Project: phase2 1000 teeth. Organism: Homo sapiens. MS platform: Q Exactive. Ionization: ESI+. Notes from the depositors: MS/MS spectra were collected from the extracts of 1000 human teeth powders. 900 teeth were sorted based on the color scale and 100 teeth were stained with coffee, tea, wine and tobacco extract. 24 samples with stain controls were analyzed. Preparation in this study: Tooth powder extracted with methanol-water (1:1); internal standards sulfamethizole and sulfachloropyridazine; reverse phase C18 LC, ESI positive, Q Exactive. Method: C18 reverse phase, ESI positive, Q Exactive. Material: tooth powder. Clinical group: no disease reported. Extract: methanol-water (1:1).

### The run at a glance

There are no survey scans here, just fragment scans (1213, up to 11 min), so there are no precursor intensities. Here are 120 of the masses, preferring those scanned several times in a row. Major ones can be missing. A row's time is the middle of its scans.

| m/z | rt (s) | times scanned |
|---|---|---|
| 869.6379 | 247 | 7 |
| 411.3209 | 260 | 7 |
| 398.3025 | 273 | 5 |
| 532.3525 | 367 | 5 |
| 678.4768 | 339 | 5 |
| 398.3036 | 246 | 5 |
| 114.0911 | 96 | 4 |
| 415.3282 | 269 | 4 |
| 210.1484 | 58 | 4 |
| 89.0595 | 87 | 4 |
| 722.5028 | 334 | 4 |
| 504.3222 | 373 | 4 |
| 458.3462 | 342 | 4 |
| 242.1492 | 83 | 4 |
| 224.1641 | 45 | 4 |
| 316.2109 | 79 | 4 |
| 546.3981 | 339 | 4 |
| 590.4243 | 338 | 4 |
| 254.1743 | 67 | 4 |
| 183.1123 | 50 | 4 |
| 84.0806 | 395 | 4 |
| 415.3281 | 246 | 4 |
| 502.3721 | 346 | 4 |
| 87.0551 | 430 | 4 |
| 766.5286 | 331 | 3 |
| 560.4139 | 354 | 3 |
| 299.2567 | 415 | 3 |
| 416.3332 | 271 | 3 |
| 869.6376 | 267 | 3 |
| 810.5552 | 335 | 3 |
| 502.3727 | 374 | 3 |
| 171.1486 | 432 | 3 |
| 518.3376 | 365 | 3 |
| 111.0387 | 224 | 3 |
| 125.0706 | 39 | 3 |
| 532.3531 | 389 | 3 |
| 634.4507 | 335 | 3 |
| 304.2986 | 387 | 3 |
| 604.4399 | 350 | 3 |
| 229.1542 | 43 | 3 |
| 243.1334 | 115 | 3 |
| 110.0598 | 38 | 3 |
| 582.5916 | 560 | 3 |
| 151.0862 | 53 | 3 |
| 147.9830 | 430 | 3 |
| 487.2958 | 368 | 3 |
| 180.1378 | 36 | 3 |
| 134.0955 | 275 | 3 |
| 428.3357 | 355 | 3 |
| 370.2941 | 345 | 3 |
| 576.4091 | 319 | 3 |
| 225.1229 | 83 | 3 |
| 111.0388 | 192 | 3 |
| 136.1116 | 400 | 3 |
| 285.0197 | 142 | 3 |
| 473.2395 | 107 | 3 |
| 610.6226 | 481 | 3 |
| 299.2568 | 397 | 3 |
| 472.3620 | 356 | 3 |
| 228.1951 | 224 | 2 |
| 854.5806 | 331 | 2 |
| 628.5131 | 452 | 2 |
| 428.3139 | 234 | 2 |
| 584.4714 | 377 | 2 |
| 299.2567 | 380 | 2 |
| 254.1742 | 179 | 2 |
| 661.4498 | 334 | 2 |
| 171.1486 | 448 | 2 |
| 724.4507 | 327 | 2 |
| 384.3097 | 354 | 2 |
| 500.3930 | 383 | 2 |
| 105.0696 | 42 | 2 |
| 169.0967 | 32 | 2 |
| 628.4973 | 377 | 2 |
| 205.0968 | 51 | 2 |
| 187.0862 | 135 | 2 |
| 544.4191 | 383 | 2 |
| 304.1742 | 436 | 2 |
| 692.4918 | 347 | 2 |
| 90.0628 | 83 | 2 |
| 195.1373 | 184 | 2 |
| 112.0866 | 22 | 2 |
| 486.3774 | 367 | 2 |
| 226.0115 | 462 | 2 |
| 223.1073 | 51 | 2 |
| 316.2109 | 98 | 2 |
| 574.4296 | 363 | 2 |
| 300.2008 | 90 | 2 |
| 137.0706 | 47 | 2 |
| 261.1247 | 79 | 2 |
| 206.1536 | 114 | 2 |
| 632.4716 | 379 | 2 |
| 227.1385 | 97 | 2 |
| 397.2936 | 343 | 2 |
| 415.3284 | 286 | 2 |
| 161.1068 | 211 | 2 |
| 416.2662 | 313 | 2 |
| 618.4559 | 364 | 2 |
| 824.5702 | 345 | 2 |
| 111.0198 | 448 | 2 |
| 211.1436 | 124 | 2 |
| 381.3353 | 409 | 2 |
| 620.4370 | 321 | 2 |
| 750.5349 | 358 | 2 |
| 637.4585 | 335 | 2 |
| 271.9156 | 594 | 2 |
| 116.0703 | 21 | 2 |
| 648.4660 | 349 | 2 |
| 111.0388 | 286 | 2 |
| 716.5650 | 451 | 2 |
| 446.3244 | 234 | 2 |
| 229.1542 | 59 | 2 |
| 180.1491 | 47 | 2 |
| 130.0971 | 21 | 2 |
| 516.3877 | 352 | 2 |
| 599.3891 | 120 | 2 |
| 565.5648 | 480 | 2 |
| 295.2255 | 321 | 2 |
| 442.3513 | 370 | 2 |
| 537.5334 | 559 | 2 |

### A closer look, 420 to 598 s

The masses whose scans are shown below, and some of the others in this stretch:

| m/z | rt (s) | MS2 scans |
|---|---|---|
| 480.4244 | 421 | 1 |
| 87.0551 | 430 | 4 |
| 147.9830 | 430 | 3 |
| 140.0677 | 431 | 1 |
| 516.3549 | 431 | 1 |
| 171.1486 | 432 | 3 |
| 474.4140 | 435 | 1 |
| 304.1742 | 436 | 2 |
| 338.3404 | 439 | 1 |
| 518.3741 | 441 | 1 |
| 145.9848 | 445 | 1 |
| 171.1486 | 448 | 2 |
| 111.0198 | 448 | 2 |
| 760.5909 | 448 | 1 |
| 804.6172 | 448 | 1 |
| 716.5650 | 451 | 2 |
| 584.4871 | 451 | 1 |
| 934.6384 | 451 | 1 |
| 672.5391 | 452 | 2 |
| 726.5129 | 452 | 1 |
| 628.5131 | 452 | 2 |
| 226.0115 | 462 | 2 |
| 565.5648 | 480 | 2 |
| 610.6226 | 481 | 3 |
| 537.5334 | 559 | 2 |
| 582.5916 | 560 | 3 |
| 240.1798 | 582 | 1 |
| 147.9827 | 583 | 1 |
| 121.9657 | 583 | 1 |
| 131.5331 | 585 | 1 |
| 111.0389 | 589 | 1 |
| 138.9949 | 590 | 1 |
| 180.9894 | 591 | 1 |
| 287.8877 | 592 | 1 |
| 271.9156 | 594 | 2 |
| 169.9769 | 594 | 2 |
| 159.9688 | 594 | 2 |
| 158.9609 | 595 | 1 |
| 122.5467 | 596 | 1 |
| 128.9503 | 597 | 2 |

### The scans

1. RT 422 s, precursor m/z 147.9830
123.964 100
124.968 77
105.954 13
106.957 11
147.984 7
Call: Reads as inorganic or metal-containing ion. Estimated probability 0.80.

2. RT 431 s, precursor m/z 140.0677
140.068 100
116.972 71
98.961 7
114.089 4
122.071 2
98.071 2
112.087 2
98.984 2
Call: Reads as inorganic or metal-containing ion. A better scan would help confirm this. Estimated probability 0.78.

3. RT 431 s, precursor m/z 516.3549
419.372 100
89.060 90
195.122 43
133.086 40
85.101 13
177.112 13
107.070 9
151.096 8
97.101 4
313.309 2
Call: [M+NH4]+ of C24H50O8S; a weak lead is CCCCCCCCCCCCCCCCOCCOCCOCCOCCOS(=O)(=O)O or something close to it. Estimated probability 0.66.
Annotated peaks: 85.101: C6H13+; 89.060: C4H9O2+; 97.101: C7H13+; 107.070: C4H11O3+; 133.086: C6H13O3+; 151.096: C6H15O4+; 177.112: C8H17O4+; 195.122: C8H19O5+; 419.372: C24H51O5+ (loss of H3NO3S)

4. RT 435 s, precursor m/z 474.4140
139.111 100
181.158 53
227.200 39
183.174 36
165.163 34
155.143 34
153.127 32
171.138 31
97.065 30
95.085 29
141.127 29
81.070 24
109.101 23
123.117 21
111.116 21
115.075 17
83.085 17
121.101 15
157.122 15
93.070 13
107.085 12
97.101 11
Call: C27H56NO5+; most likely C27H52O5 as [M+NH4]+. No structure assigned. Estimated probability 0.91.
Annotated peaks: 81.070: C6H9+; 83.085: C6H11+; 93.070: C7H9+; 95.085: C7H11+; 97.065: C6H9O+; 97.101: C7H13+; 107.085: C8H11+; 109.101: C8H13+; 111.116: C8H15+; 115.075: C6H11O2+; 121.101: C9H13+; 123.117: C9H15+; 139.111: C9H15O+; 141.127: C9H17O+; 153.127: C10H17O+; 155.143: C10H19O+; 157.122: C9H17O2+; 165.163: C12H21+; 171.138: C10H19O2+; 181.158: C12H21O+; 183.174: C12H23O+; 227.200: C14H27O2+

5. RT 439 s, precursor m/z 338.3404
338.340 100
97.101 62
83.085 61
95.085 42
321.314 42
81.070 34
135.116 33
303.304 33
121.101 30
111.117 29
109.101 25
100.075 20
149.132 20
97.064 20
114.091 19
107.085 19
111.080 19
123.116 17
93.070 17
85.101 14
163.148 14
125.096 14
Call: C22H44NO+; most likely C22H43NO as [M+H]+. No structure assigned. Estimated probability 0.98. Class: Fatty Acyls.
Annotated peaks: 81.070: C6H9+; 83.085: C6H11+; 85.101: C6H13+; 93.070: C7H9+; 95.085: C7H11+; 97.064: C6H9O+; 97.101: C7H13+; 100.075: C5H10NO+; 107.085: C8H11+; 109.101: C8H13+; 111.080: C7H11O+; 111.117: C8H15+; 114.091: C6H12NO+; 121.101: C9H13+; 123.116: C9H15+; 125.096: C8H13O+; 135.116: C10H15+; 149.132: C11H17+; 163.148: C12H19+; 303.304: C22H39+ (loss of H2O + NH3); 321.314: C22H41O+ (loss of NH3); 338.340: precursor

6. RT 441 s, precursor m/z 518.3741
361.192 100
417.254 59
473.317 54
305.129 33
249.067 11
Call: Precursor loses C2H7N to 473.317. Tentative formulas, best first: C31H53NO3P+ 0.31.

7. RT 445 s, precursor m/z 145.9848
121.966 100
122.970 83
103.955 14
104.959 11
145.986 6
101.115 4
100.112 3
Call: Reads as inorganic or metal-containing ion. Estimated probability 0.80.

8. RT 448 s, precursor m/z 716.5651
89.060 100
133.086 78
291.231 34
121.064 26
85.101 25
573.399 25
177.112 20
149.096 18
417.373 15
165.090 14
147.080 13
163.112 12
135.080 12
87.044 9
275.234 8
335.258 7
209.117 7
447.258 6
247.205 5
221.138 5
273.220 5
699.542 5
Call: C40H78NO9+; most likely C40H74O9 as [M+NH4]+. No structure assigned. Estimated probability 0.94.
Ranked candidates for C40H74O9 [M+NH4]+: CCCCCCCCCCCCCCCCCCc1ccc(OCCOCCOCCOCCOCCOCCOCCOCCO)cc1 0.24; CCCCCCCCCOCCOCCOCCOCCOCCOCCOCCOCCOc1ccc(CCCCCCCCC)cc1 (in silico) 0.05; none of these 0.71
Annotated peaks: 85.101: C6H13+; 87.044: C4H7O2+; 121.064: C8H9O+; 135.080: C9H11O+; 147.080: C10H11O+; 149.096: C10H13O+; 163.112: C11H15O+; 165.090: C10H13O2+; 209.117: C12H17O3+; 247.205: C17H27O+; 273.220: C19H29O+; 291.231: C19H31O2+; 335.258: C21H35O3+; 447.258: C22H39O9+; 573.399: C31H57O9+ (loss of C9H21N)

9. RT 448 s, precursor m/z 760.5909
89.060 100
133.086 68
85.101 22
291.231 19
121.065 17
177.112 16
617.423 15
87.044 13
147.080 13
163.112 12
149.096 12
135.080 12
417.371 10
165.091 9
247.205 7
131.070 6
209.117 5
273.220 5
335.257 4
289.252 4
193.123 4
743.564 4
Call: C42H82NO10+; most likely C42H78O10 as [M+NH4]+. No structure assigned. Estimated probability 0.92. Class: Phenol ethers.
Ranked candidates for C42H78O10 [M+NH4]+: CCCCCCCCCCCCCCCCCCc1ccc(OCCOCCOCCOCCOCCOCCOCCOCCOCCO)cc1 0.12; CCCCCCCCCc1cccc(CCCCCCCCC)c1OCCOCCOCCOCCOCCOCCOCCOCCOCCO 0.07; CCCCCCCCCc1ccc(OCCOCCOCCOCCOCCOCCOCCOCCOCCO)c(CCCCCCCCC)c1 0.06; none of these 0.75
Annotated peaks: 85.101: C6H13+; 87.044: C4H7O2+; 121.065: C8H9O+; 131.070: C6H11O3+; 135.080: C9H11O+; 147.080: C10H11O+; 149.096: C10H13O+; 163.112: C11H15O+; 165.091: C10H13O2+; 193.123: C12H17O2+; 209.117: C12H17O3+; 247.205: C17H27O+; 273.220: C19H29O+; 289.252: C20H33O+; 291.231: C19H31O2+; 335.257: C21H35O3+; 417.371: C28H49O2+; 617.423: C33H61O10+ (loss of C9H21N); 743.564: C42H79O10+ (loss of NH3)

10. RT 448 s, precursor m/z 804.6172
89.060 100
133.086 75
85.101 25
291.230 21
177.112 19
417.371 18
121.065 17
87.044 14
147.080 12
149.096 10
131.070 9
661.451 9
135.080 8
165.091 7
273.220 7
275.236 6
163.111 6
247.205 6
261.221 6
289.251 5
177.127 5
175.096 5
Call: [M+NH4]+ of C44H82O11; a weak lead is CCCCCCCCCCCCCCCCCCc1ccc(OCCOCCOCCOCCOCCOCCOCCOCCOCCOCCO)cc1 or something close to it. Estimated probability 0.51.
Ranked candidates for C44H82O11 [M+NH4]+: CCCCCCCCCCCCCCCCCCc1ccc(OCCOCCOCCOCCOCCOCCOCCOCCOCCOCCO)cc1 0.32; none of these 0.68
Annotated peaks: 85.101: C6H13+; 87.044: C4H7O2+; 121.065: C8H9O+; 131.070: C6H11O3+; 135.080: C9H11O+; 147.080: C10H11O+; 149.096: C10H13O+; 163.111: C11H15O+; 165.091: C10H13O2+; 175.096: C8H15O4+; 177.127: C12H17O+; 247.205: C17H27O+; 261.221: C18H29O+; 273.220: C19H29O+; 275.236: C19H31O+; 289.251: C20H33O+; 291.230: C19H31O2+; 417.371: C28H49O2+; 661.451: C35H65O11+ (loss of C9H21N)

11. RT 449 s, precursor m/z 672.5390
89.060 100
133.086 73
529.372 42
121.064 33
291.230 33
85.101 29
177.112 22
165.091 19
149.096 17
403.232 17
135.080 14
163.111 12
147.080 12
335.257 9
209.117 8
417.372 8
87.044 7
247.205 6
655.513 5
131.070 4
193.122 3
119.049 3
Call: Composition C38H74NO8+; not identified further. Estimated probability 0.95.
Annotated peaks: 85.101: C6H13+; 87.044: C4H7O2+; 121.064: C8H9O+; 131.070: C6H11O3+; 135.080: C9H11O+; 147.080: C10H11O+; 149.096: C10H13O+; 163.111: C11H15O+; 165.091: C10H13O2+; 209.117: C12H17O3+; 247.205: C17H27O+; 291.230: C19H31O2+; 335.257: C21H35O3+; 403.232: C20H35O8+; 529.372: C29H53O8+ (loss of C9H21N); 655.513: C38H71O8+ (loss of NH3)

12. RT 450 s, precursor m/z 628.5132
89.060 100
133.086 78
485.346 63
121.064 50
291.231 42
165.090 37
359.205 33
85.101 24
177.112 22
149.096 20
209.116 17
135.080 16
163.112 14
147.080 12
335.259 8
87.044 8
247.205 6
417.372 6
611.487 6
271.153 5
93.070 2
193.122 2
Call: [M+NH4]+ of C36H66O7; a weak lead is CCCCCCCCCCCCCCCCCCc1ccc(OCCOCCOCCOCCOCCOCCO)cc1 or something close to it. Estimated probability 0.51.
Ranked candidates for C36H66O7 [M+NH4]+: CCCCCCCCCCCCCCCCCCc1ccc(OCCOCCOCCOCCOCCOCCO)cc1 0.32; none of these 0.68
Annotated peaks: 85.101: C6H13+; 87.044: C4H7O2+; 121.064: C8H9O+; 135.080: C9H11O+; 147.080: C10H11O+; 149.096: C10H13O+; 163.112: C11H15O+; 165.090: C10H13O2+; 209.116: C12H17O3+; 247.205: C17H27O+; 271.153: C14H23O5+; 291.231: C19H31O2+; 359.205: C18H31O7+; 485.346: C27H49O7+ (loss of C9H21N); 611.487: C36H67O7+ (loss of NH3)

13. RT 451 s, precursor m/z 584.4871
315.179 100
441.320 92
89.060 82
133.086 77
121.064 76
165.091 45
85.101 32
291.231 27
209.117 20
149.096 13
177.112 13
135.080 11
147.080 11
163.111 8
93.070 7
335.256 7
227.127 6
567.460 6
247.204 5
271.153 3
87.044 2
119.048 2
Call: C34H66NO6+; most likely C34H62O6 as [M+NH4]+. No structure assigned. Estimated probability 0.93.
Annotated peaks: 85.101: C6H13+; 93.070: C7H9+; 121.064: C8H9O+; 135.080: C9H11O+; 147.080: C10H11O+; 149.096: C10H13O+; 163.111: C11H15O+; 165.091: C10H13O2+; 209.117: C12H17O3+; 227.127: C12H19O4+; 247.204: C17H27O+; 291.231: C19H31O2+; 315.179: C16H27O6+; 441.320: C25H45O6+ (loss of C9H21N); 567.460: C34H63O6+ (loss of NH3)

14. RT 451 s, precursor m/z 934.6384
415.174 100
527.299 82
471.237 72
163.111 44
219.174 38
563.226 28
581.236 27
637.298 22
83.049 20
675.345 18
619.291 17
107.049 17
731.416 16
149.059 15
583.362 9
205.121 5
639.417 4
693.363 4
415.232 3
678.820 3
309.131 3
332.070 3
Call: Likely CC(C)(C)c1cc(CCC(=O)OCC(CO)(COC(=O)CCc2cc(C(C)(C)C)c(O)c(C(C)(C)C)c2)COC(=O)CCc2cc(C(C)(C)C)c(O)c(C(C)(C)C)c2)cc(C(C)(C)C)c1O (C56H84O10, [M+NH4]+). Estimated probability 0.74.
Ranked candidates for C56H84O10 [M+NH4]+: CC(C)(C)c1cc(CCC(=O)OCC(CO)(COC(=O)CCc2cc(C(C)(C)C)c(O)c(C(C)(C)C)c2)COC(=O)CCc2cc(C(C)(C)C)c(O)c(C(C)(C)C)c2)cc(C(C)(C)C)c1O 0.74; none of these 0.26
Annotated peaks: 83.049: C5H7O+; 107.049: C7H7O+ hydroxybenzyl; 149.059: C9H9O2+; 163.111: C11H15O+; 205.121: C13H17O2+; 219.174: C15H23O+ (piece *Cc1cc(C(C)(C)C)c(O)c(C(C)(C)C)c1); 415.174: C23H27O7+; 471.237: C27H35O7+; 527.299: C31H43O7+; 581.236: C32H37O10+; 583.362: C35H51O7+; 637.298: C36H45O10+

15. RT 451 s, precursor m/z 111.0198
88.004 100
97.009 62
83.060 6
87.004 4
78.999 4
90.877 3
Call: Tentative composition C2H8O3P+. A better scan would help confirm this.

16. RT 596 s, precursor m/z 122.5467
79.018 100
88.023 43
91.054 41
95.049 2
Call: No confident match or formula.

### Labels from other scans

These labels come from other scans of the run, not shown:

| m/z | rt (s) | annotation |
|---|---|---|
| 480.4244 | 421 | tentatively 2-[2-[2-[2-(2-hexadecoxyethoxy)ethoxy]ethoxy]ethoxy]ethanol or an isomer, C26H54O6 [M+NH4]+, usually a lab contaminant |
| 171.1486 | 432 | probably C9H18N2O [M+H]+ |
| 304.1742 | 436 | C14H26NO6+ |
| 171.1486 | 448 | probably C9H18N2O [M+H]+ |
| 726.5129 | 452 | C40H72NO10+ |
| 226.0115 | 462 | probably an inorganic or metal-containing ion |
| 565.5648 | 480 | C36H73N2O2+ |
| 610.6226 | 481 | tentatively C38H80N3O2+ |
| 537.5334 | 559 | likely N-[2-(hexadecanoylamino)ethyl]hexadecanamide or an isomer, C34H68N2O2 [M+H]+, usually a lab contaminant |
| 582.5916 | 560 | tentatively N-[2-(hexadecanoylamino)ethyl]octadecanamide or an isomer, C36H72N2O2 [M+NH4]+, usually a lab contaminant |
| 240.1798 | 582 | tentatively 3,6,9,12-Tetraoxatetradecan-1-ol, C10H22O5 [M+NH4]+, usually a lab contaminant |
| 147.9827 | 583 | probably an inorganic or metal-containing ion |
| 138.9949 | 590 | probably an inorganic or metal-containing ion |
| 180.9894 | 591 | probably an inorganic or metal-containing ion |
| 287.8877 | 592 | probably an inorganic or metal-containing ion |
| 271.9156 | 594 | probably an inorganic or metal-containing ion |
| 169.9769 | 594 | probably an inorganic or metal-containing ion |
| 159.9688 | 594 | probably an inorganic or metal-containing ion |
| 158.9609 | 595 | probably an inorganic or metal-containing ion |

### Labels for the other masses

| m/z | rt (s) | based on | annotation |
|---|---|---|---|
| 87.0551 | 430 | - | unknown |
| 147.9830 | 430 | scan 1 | probably an inorganic or metal-containing ion |
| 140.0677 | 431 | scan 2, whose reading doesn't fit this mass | unknown |
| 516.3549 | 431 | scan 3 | tentatively CCCCCCCCCCCCCCCCOCCOCCOCCOCCOS(=O)(=O)O or an isomer, C24H50O8S [M+NH4]+, usually a lab contaminant |
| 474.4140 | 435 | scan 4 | probably C27H52O5 [M+NH4]+ |
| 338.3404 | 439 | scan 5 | probably C22H43NO [M+H]+ |
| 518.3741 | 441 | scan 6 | unknown |
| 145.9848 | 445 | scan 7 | probably an inorganic or metal-containing ion |
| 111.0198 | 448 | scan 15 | tentatively C2H8O3P+ |
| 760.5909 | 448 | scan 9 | probably C42H78O10 [M+NH4]+ |
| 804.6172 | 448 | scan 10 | tentatively CCCCCCCCCCCCCCCCCCc1ccc(OCCOCCOCCOCCOCCOCCOCCOCCOCCOCCO)cc1 or an isomer, C44H82O11 [M+NH4]+, usually a lab contaminant |
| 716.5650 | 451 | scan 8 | probably C40H74O9 [M+NH4]+ |
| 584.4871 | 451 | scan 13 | probably C34H62O6 [M+NH4]+ |
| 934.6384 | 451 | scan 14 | likely CC(C)(C)c1cc(CCC(=O)OCC(CO)(COC(=O)CCc2cc(C(C)(C)C)c(O)c(C(C)(C)C)c2)COC(=O)CCc2cc(C(C)(C)C)c(O)c(C(C)(C)C)c2)cc(C(C)(C)C)c1O, C56H84O10 [M+NH4]+, usually a lab contaminant |
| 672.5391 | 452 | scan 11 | C38H74NO8+ |
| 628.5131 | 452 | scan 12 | tentatively CCCCCCCCCCCCCCCCCCc1ccc(OCCOCCOCCOCCOCCOCCO)cc1 or an isomer, C36H66O7 [M+NH4]+, usually a lab contaminant |
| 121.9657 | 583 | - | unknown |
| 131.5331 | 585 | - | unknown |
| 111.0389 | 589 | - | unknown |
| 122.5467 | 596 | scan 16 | unknown |
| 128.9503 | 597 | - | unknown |